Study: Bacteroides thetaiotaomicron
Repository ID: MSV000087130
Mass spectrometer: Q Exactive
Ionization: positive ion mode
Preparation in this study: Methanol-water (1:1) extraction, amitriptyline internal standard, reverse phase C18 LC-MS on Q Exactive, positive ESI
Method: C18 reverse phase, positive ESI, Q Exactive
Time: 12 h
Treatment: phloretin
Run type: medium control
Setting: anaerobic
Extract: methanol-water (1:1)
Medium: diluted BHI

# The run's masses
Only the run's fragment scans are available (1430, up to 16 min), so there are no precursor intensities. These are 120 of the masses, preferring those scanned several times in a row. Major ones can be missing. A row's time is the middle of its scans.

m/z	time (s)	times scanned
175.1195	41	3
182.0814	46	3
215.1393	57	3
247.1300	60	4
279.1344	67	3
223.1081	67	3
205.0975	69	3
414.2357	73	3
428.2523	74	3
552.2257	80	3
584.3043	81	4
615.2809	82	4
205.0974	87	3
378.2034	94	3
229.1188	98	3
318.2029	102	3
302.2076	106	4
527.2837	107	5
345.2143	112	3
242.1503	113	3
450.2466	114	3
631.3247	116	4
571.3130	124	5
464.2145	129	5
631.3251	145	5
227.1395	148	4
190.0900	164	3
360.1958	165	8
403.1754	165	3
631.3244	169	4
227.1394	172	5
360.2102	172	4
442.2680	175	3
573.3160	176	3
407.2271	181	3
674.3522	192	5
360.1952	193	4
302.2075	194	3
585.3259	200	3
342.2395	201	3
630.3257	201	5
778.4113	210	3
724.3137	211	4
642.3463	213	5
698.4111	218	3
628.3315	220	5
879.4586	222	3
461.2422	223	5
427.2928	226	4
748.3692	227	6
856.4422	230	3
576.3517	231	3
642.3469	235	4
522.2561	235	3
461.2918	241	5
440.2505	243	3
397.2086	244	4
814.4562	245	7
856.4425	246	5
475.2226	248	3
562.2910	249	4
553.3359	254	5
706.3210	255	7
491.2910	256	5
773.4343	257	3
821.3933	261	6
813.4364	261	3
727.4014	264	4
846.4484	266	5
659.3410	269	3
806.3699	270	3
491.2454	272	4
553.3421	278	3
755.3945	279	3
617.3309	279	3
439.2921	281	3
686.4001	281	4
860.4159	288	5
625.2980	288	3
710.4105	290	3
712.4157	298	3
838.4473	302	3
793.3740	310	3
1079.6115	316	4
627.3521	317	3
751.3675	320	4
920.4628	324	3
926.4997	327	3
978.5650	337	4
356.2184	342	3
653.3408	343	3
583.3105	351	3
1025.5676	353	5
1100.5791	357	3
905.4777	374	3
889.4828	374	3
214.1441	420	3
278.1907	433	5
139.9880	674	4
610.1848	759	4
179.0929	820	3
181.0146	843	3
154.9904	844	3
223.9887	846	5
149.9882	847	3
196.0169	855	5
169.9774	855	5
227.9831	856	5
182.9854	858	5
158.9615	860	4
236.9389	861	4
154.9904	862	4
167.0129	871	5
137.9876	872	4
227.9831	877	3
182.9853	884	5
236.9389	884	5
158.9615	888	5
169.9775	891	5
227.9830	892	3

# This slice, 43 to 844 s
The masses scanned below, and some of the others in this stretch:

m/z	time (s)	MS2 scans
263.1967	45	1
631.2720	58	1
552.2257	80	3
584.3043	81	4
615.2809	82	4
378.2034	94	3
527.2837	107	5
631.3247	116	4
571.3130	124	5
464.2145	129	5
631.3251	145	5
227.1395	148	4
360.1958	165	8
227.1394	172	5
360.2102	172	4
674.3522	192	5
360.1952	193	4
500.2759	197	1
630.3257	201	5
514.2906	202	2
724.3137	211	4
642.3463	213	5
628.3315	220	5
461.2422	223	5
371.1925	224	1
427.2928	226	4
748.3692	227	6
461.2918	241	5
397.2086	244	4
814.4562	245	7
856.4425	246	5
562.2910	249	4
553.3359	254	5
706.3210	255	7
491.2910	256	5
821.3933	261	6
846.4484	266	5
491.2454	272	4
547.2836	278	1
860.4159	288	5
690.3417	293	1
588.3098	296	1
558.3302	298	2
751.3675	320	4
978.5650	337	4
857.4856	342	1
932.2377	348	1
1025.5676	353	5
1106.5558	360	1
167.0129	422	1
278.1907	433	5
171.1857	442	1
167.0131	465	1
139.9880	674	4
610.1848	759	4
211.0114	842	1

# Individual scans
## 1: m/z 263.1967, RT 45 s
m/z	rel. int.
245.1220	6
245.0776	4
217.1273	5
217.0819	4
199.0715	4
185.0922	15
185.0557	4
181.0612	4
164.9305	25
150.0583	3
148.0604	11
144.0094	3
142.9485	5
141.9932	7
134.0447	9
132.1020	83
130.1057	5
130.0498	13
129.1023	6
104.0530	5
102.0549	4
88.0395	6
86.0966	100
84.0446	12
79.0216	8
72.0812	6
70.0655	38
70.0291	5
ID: Best ion formula, uncertain: C12H27N2O4+. Likely class: Carboxylic acids and derivatives.
Assigned peaks:
- 70.0291 C3H4NO+
- 70.0655 C4H8N+ (C8H19NO4 lost)
- 72.0812 C4H10N+ (C8H17NO4 lost)
- 84.0446 C4H6NO+
- 86.0966 C5H12N+ (C7H15NO4 lost)
- 88.0395 C3H6NO2+ (C9H21NO2 lost)
- 102.0549 C4H8NO2+ (C8H19NO2 lost)
- 129.1023 C6H13N2O+ (C6H14O3 lost)
- 130.0498 C5H8NO3+
- 132.1020 C6H14NO2+ (C6H13NO2 lost)
- 134.0447 C4H8NO4+ (C8H19N lost)
- 148.0604 C5H10NO4+ (C7H17N lost)

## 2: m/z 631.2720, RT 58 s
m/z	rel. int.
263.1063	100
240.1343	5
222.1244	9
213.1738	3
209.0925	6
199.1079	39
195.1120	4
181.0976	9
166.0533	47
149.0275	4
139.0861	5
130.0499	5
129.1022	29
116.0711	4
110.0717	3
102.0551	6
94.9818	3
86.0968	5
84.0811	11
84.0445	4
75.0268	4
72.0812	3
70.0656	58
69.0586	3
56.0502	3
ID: Low-mass fragments fit 130.0499 C5H8NO3+, 129.1022 C6H13N2O+, 102.0551 C4H8NO2+, 84.0811 C5H10N+, 70.0656 C4H8N+.

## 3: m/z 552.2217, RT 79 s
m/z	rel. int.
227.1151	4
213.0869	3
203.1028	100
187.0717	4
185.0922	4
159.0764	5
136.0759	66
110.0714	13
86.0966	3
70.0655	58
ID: Low-mass fragments fit 159.0764 C6H11N2O3+, 136.0759 C8H10NO+, 110.0714 C5H8N3+, 70.0655 C4H8N+.

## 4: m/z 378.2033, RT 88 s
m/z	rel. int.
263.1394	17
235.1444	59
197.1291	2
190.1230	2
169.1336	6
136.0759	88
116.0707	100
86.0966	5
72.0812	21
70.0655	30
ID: Ion C19H28N3O5+, likely [M+H]+ of C19H27N3O5; structure open.
Assigned peaks:
- 70.0655 C4H8N+
- 72.0812 C4H10N+
- 86.0966 C5H12N+
- 116.0707 C5H10NO2+
- 136.0759 C8H10NO+
- 169.1336 C9H17N2O+
- 235.1444 C13H19N2O2+ (C6H9NO3 lost)
- 263.1394 C14H19N2O3+ (C5H9NO2 lost)
Possible structures for C19H27N3O5 [M+H]+ (probability):
- Val-Tyr-Pro, CC(C)C(N)C(=O)NC(Cc1ccc(O)cc1)C(=O)N1CCCC1C(=O)O (27%)
- Tyr-Val-Pro, CC(C)C(NC(=O)C(N)Cc1ccc(O)cc1)C(=O)N1CCCC1C(=O)O (20%)
- not listed (53%)

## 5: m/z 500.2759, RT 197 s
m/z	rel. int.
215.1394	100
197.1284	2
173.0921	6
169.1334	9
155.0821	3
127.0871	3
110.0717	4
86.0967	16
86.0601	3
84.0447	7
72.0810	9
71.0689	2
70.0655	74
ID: Low-mass fragments fit 173.0921 C7H13N2O3+, 169.1334 C9H17N2O+, 86.0967 C5H12N+, 84.0447 C4H6NO+, 72.0810 C4H10N+, 70.0655 C4H8N+. Candidate ion formulas, none certain: C27H38N3O6+, score 0.37.

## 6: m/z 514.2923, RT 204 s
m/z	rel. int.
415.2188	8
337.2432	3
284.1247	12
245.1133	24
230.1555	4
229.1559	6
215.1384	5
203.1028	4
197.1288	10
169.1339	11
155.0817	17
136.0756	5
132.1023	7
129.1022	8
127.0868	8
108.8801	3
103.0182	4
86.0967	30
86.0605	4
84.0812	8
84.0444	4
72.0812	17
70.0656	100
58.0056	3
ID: Low-mass fragments fit 169.1339 C9H17N2O+, 155.0817 C7H11N2O2+, 132.1023 C6H14NO2+, 129.1022 C6H13N2O+, 127.0868 C6H11N2O+, 86.0967 C5H12N+, 84.0812 C5H10N+, 72.0812 C4H10N+, 70.0656 C4H8N+. Candidate ion formulas, none certain: C28H40N3O6+, score 0.47.

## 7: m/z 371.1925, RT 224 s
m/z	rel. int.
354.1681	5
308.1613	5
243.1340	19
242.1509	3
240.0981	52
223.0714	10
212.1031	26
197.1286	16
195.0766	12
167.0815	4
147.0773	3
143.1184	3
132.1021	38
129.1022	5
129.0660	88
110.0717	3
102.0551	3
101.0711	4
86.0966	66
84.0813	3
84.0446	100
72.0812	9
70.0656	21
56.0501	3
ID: Ion C16H27N4O6+, likely [M+H]+ of C16H26N4O6; structure open.
Assigned peaks:
- 70.0656 C4H8N+
- 72.0812 C4H10N+
- 84.0446 C4H6NO+
- 86.0966 C5H12N+
- 129.0660 C5H9N2O2+
- 129.1022 C6H13N2O+
- 132.1021 C6H14NO2+
- 167.0815 C8H11N2O2+
- 195.0766 C9H11N2O3+ (C7H16N2O3 lost)
- 197.1286 C10H17N2O2+ (C6H10N2O4 lost)
- 212.1031 C9H14N3O3+ (C7H13NO3 lost)
- 223.0714 C10H11N2O4+ (C6H16N2O2 lost)
- 240.0981 C10H14N3O4+ (C6H13NO2 lost)
- 243.1340 C11H19N2O4+ (C5H8N2O2 lost)
- 308.1613 C15H22N3O4+ (CH5NO2 lost)
Possible structures for C16H26N4O6 [M+H]+ (probability):
- CC(C)CC(NC(=O)C(CCC(N)=O)NC(=O)C1CCC(=O)N1)C(=O)O (in silico) (9%)
- CCC(C)C(NC(=O)C(CCC(N)=O)NC(=O)C1CCC(=O)N1)C(=O)O (in silico) (3%)
- not listed (88%)

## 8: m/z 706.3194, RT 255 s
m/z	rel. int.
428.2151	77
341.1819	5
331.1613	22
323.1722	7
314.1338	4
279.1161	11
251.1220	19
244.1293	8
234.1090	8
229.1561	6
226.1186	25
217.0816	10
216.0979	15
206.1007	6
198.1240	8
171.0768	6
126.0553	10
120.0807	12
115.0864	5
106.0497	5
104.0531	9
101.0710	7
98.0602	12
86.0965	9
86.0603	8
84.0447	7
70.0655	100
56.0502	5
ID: Low-mass fragments fit 171.0768 C7H11N2O3+, 126.0553 C6H8NO2+, 120.0807 C8H10N+, 115.0864 C5H11N2O+, 101.0710 C4H9N2O+, 98.0602 C5H8NO+, 86.0965 C5H12N+, 86.0603 C4H8NO+, 84.0447 C4H6NO+, 70.0655 C4H8N+.

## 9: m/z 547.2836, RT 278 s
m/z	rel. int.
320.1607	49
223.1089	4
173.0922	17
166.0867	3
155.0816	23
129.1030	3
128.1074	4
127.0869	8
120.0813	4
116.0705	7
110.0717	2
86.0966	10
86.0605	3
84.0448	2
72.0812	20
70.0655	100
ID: Low-mass fragments fit 173.0922 C7H13N2O3+, 155.0816 C7H11N2O2+, 127.0869 C6H11N2O+, 116.0705 C5H10NO2+, 86.0966 C5H12N+, 72.0812 C4H10N+, 70.0655 C4H8N+. Candidate ion formulas, none certain: C29H43N2O6S+, score 0.11.

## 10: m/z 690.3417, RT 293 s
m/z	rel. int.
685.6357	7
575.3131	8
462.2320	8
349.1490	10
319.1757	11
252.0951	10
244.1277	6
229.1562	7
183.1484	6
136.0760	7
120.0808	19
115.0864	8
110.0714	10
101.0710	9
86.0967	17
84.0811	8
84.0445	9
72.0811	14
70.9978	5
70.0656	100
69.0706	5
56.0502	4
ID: Ion C30H49N7NaO10+, likely [M+Na]+ of C30H49N7O10; structure open. This ion alone may not settle the call.
Assigned peaks:
- 56.0502 C3H6N+
- 69.0706 C5H9+
- 70.0656 C4H8N+
- 72.0811 C4H10N+
- 84.0445 C4H6NO+
- 84.0811 C5H10N+
- 86.0967 C5H12N+
- 101.0710 C4H9N2O+
- 110.0714 C5H8N3+
- 115.0864 C5H11N2O+
- 120.0808 C8H10N+
- 136.0760 C8H10NO+
- 229.1562 C14H22NaO+

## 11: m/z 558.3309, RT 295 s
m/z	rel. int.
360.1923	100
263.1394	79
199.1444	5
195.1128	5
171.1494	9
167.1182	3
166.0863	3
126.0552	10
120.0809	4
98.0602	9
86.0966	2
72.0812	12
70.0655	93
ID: [M+H]+ of C29H43N5O6; probably CC(C)C(N)C(=O)NC(C(=O)N1CCCC1C(=O)N1CCCC1C(=O)NC(Cc1ccccc1)C(=O)O)C(C)C or a near isomer.
Assigned peaks:
- 70.0655 C4H8N+
- 72.0812 C4H10N+
- 98.0602 C5H8NO+
- 126.0552 C6H8NO2+
- 171.1494 C9H19N2O+
- 195.1128 C10H15N2O2+
- 199.1444 C10H19N2O2+
- 263.1394 C14H19N2O3+
- 360.1923 C19H26N3O4+ (C10H18N2O2 lost)

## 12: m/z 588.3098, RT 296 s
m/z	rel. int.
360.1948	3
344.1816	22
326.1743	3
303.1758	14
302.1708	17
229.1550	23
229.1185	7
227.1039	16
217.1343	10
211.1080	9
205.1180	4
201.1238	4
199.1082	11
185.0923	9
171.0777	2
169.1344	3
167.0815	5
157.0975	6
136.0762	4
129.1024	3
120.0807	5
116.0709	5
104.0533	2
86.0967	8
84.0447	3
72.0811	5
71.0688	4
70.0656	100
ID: Low-mass fragments fit 157.0975 C7H13N2O2+, 86.0967 C5H12N+, 72.0811 C4H10N+, 70.0656 C4H8N+.

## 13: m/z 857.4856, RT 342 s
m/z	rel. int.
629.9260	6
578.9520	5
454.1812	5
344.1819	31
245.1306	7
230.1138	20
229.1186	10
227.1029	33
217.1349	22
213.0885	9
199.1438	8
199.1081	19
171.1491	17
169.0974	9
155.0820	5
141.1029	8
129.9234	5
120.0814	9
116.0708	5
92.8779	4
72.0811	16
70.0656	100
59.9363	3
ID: Low-mass fragments fit 171.1491 C9H19N2O+, 169.0974 C8H13N2O2+, 155.0820 C7H11N2O2+, 141.1029 C7H13N2O+, 120.0814 C8H10N+, 116.0708 C5H10NO2+, 72.0811 C4H10N+, 70.0656 C4H8N+.

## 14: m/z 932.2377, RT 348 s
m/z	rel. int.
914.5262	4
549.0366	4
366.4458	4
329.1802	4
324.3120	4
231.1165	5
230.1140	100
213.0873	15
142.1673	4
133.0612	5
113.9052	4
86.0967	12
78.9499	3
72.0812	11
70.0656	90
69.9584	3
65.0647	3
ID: Low-mass fragments fit 86.0967 C5H12N+, 72.0812 C4H10N+, 70.0656 C4H8N+.

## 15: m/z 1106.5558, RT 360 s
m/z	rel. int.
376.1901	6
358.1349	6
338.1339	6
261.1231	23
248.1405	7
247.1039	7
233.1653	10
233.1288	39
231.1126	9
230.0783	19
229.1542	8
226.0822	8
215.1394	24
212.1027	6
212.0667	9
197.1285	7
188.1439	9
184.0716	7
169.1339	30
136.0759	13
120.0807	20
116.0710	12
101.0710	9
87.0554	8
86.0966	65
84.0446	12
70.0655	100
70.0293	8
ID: Best ion formula, uncertain: C53H76N11O15+. A better scan would help confirm this.
Assigned peaks:
- 70.0293 C3H4NO+
- 70.0655 C4H8N+
- 84.0446 C4H6NO+
- 86.0966 C5H12N+
- 87.0554 C3H7N2O+
- 101.0710 C4H9N2O+
- 116.0710 C5H10NO2+
- 120.0807 C8H10N+
- 136.0759 C8H10NO+
- 169.1339 C9H17N2O+
- 184.0716 C7H10N3O3+
- 188.1439 C13H18N+
- 197.1285 C10H17N2O2+
- 212.0667 C8H10N3O4+
- 212.1027 C9H14N3O3+
- 215.1394 C10H19N2O3+
- 226.0822 C9H12N3O4+
- 229.1542 C11H21N2O3+
- 231.1126 C13H15N2O2+
- 233.1288 C13H17N2O2+
- 233.1653 C14H21N2O+
- 247.1039 C8H15N4O5+
- 248.1405 C13H18N3O2+
- 261.1231 C14H17N2O3+

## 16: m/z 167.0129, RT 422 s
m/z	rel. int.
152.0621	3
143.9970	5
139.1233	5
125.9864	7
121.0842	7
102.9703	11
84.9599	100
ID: Reads as inorganic or metal-containing ion.

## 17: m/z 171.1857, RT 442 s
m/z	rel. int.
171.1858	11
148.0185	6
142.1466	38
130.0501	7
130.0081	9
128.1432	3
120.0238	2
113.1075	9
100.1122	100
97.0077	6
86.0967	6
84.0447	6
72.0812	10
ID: Ion C10H23N2+, likely [M+H]+ of C10H22N2; structure open.
Assigned peaks:
- 72.0812 C4H10N+ (C6H13N lost)
- 86.0967 C5H12N+ (C5H11N lost)
- 100.1122 C6H14N+ (C4H9N lost)
- 113.1075 C6H13N2+ (C4H10 lost)
- 171.1858 C10H23N2+ precursor

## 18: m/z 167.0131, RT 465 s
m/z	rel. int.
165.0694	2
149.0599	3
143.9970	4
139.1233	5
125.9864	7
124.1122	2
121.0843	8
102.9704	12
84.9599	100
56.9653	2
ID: Reads as inorganic or metal-containing ion.

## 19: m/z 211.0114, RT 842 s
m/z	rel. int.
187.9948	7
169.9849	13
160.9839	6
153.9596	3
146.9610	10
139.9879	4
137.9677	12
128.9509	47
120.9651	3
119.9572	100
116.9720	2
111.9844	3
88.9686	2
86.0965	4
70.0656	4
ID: Reads as inorganic or metal-containing ion.

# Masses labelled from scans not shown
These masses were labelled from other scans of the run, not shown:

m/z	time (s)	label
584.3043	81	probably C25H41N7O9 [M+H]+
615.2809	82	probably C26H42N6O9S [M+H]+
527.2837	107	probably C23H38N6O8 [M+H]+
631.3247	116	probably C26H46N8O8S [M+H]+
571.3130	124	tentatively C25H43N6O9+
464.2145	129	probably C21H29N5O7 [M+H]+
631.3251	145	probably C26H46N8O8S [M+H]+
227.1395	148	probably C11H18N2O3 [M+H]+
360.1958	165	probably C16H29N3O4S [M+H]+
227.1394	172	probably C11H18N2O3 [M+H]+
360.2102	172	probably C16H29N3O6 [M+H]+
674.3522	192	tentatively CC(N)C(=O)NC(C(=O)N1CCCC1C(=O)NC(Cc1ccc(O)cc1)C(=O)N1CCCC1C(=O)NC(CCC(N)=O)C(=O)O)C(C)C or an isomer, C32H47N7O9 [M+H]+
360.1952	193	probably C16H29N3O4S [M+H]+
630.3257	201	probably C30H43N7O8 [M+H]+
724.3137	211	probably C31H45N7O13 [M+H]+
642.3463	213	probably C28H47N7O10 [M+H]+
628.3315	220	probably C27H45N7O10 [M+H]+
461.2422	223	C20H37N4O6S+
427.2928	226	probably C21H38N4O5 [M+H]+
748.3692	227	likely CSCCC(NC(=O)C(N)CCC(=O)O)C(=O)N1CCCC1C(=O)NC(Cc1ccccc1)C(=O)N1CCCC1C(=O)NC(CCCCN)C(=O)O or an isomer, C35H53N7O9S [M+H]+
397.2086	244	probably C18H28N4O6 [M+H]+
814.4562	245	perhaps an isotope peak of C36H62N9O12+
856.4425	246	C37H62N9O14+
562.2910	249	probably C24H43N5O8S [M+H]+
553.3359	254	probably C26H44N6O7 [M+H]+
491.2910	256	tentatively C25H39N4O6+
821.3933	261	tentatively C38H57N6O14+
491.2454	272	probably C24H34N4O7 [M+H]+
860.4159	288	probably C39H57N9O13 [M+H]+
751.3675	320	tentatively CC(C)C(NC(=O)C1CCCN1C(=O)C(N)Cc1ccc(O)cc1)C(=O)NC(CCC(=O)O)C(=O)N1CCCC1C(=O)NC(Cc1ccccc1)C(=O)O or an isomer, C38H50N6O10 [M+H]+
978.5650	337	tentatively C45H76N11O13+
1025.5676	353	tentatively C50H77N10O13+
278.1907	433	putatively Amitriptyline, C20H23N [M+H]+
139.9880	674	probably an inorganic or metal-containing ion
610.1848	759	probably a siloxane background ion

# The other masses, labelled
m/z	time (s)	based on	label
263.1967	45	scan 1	tentatively C12H27N2O4+
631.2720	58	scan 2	unknown
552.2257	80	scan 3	unknown
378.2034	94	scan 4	probably C19H27N3O5 [M+H]+
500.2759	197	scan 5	unknown
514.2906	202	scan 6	unknown
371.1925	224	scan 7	probably C16H26N4O6 [M+H]+
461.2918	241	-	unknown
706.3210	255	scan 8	unknown
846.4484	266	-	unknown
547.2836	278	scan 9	unknown
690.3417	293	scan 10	probably C30H49N7O10 [M+Na]+
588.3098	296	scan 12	unknown
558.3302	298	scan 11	likely CC(C)C(N)C(=O)NC(C(=O)N1CCCC1C(=O)N1CCCC1C(=O)NC(Cc1ccccc1)C(=O)O)C(C)C or an isomer, C29H43N5O6 [M+H]+
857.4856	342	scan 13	unknown
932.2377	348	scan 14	unknown
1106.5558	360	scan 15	tentatively C53H76N11O15+
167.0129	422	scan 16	probably an inorganic or metal-containing ion
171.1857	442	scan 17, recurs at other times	probably C10H22N2 [M+H]+ (perhaps background, or a peak's tail)
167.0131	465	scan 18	probably an inorganic or metal-containing ion
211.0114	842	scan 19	probably an inorganic or metal-containing ion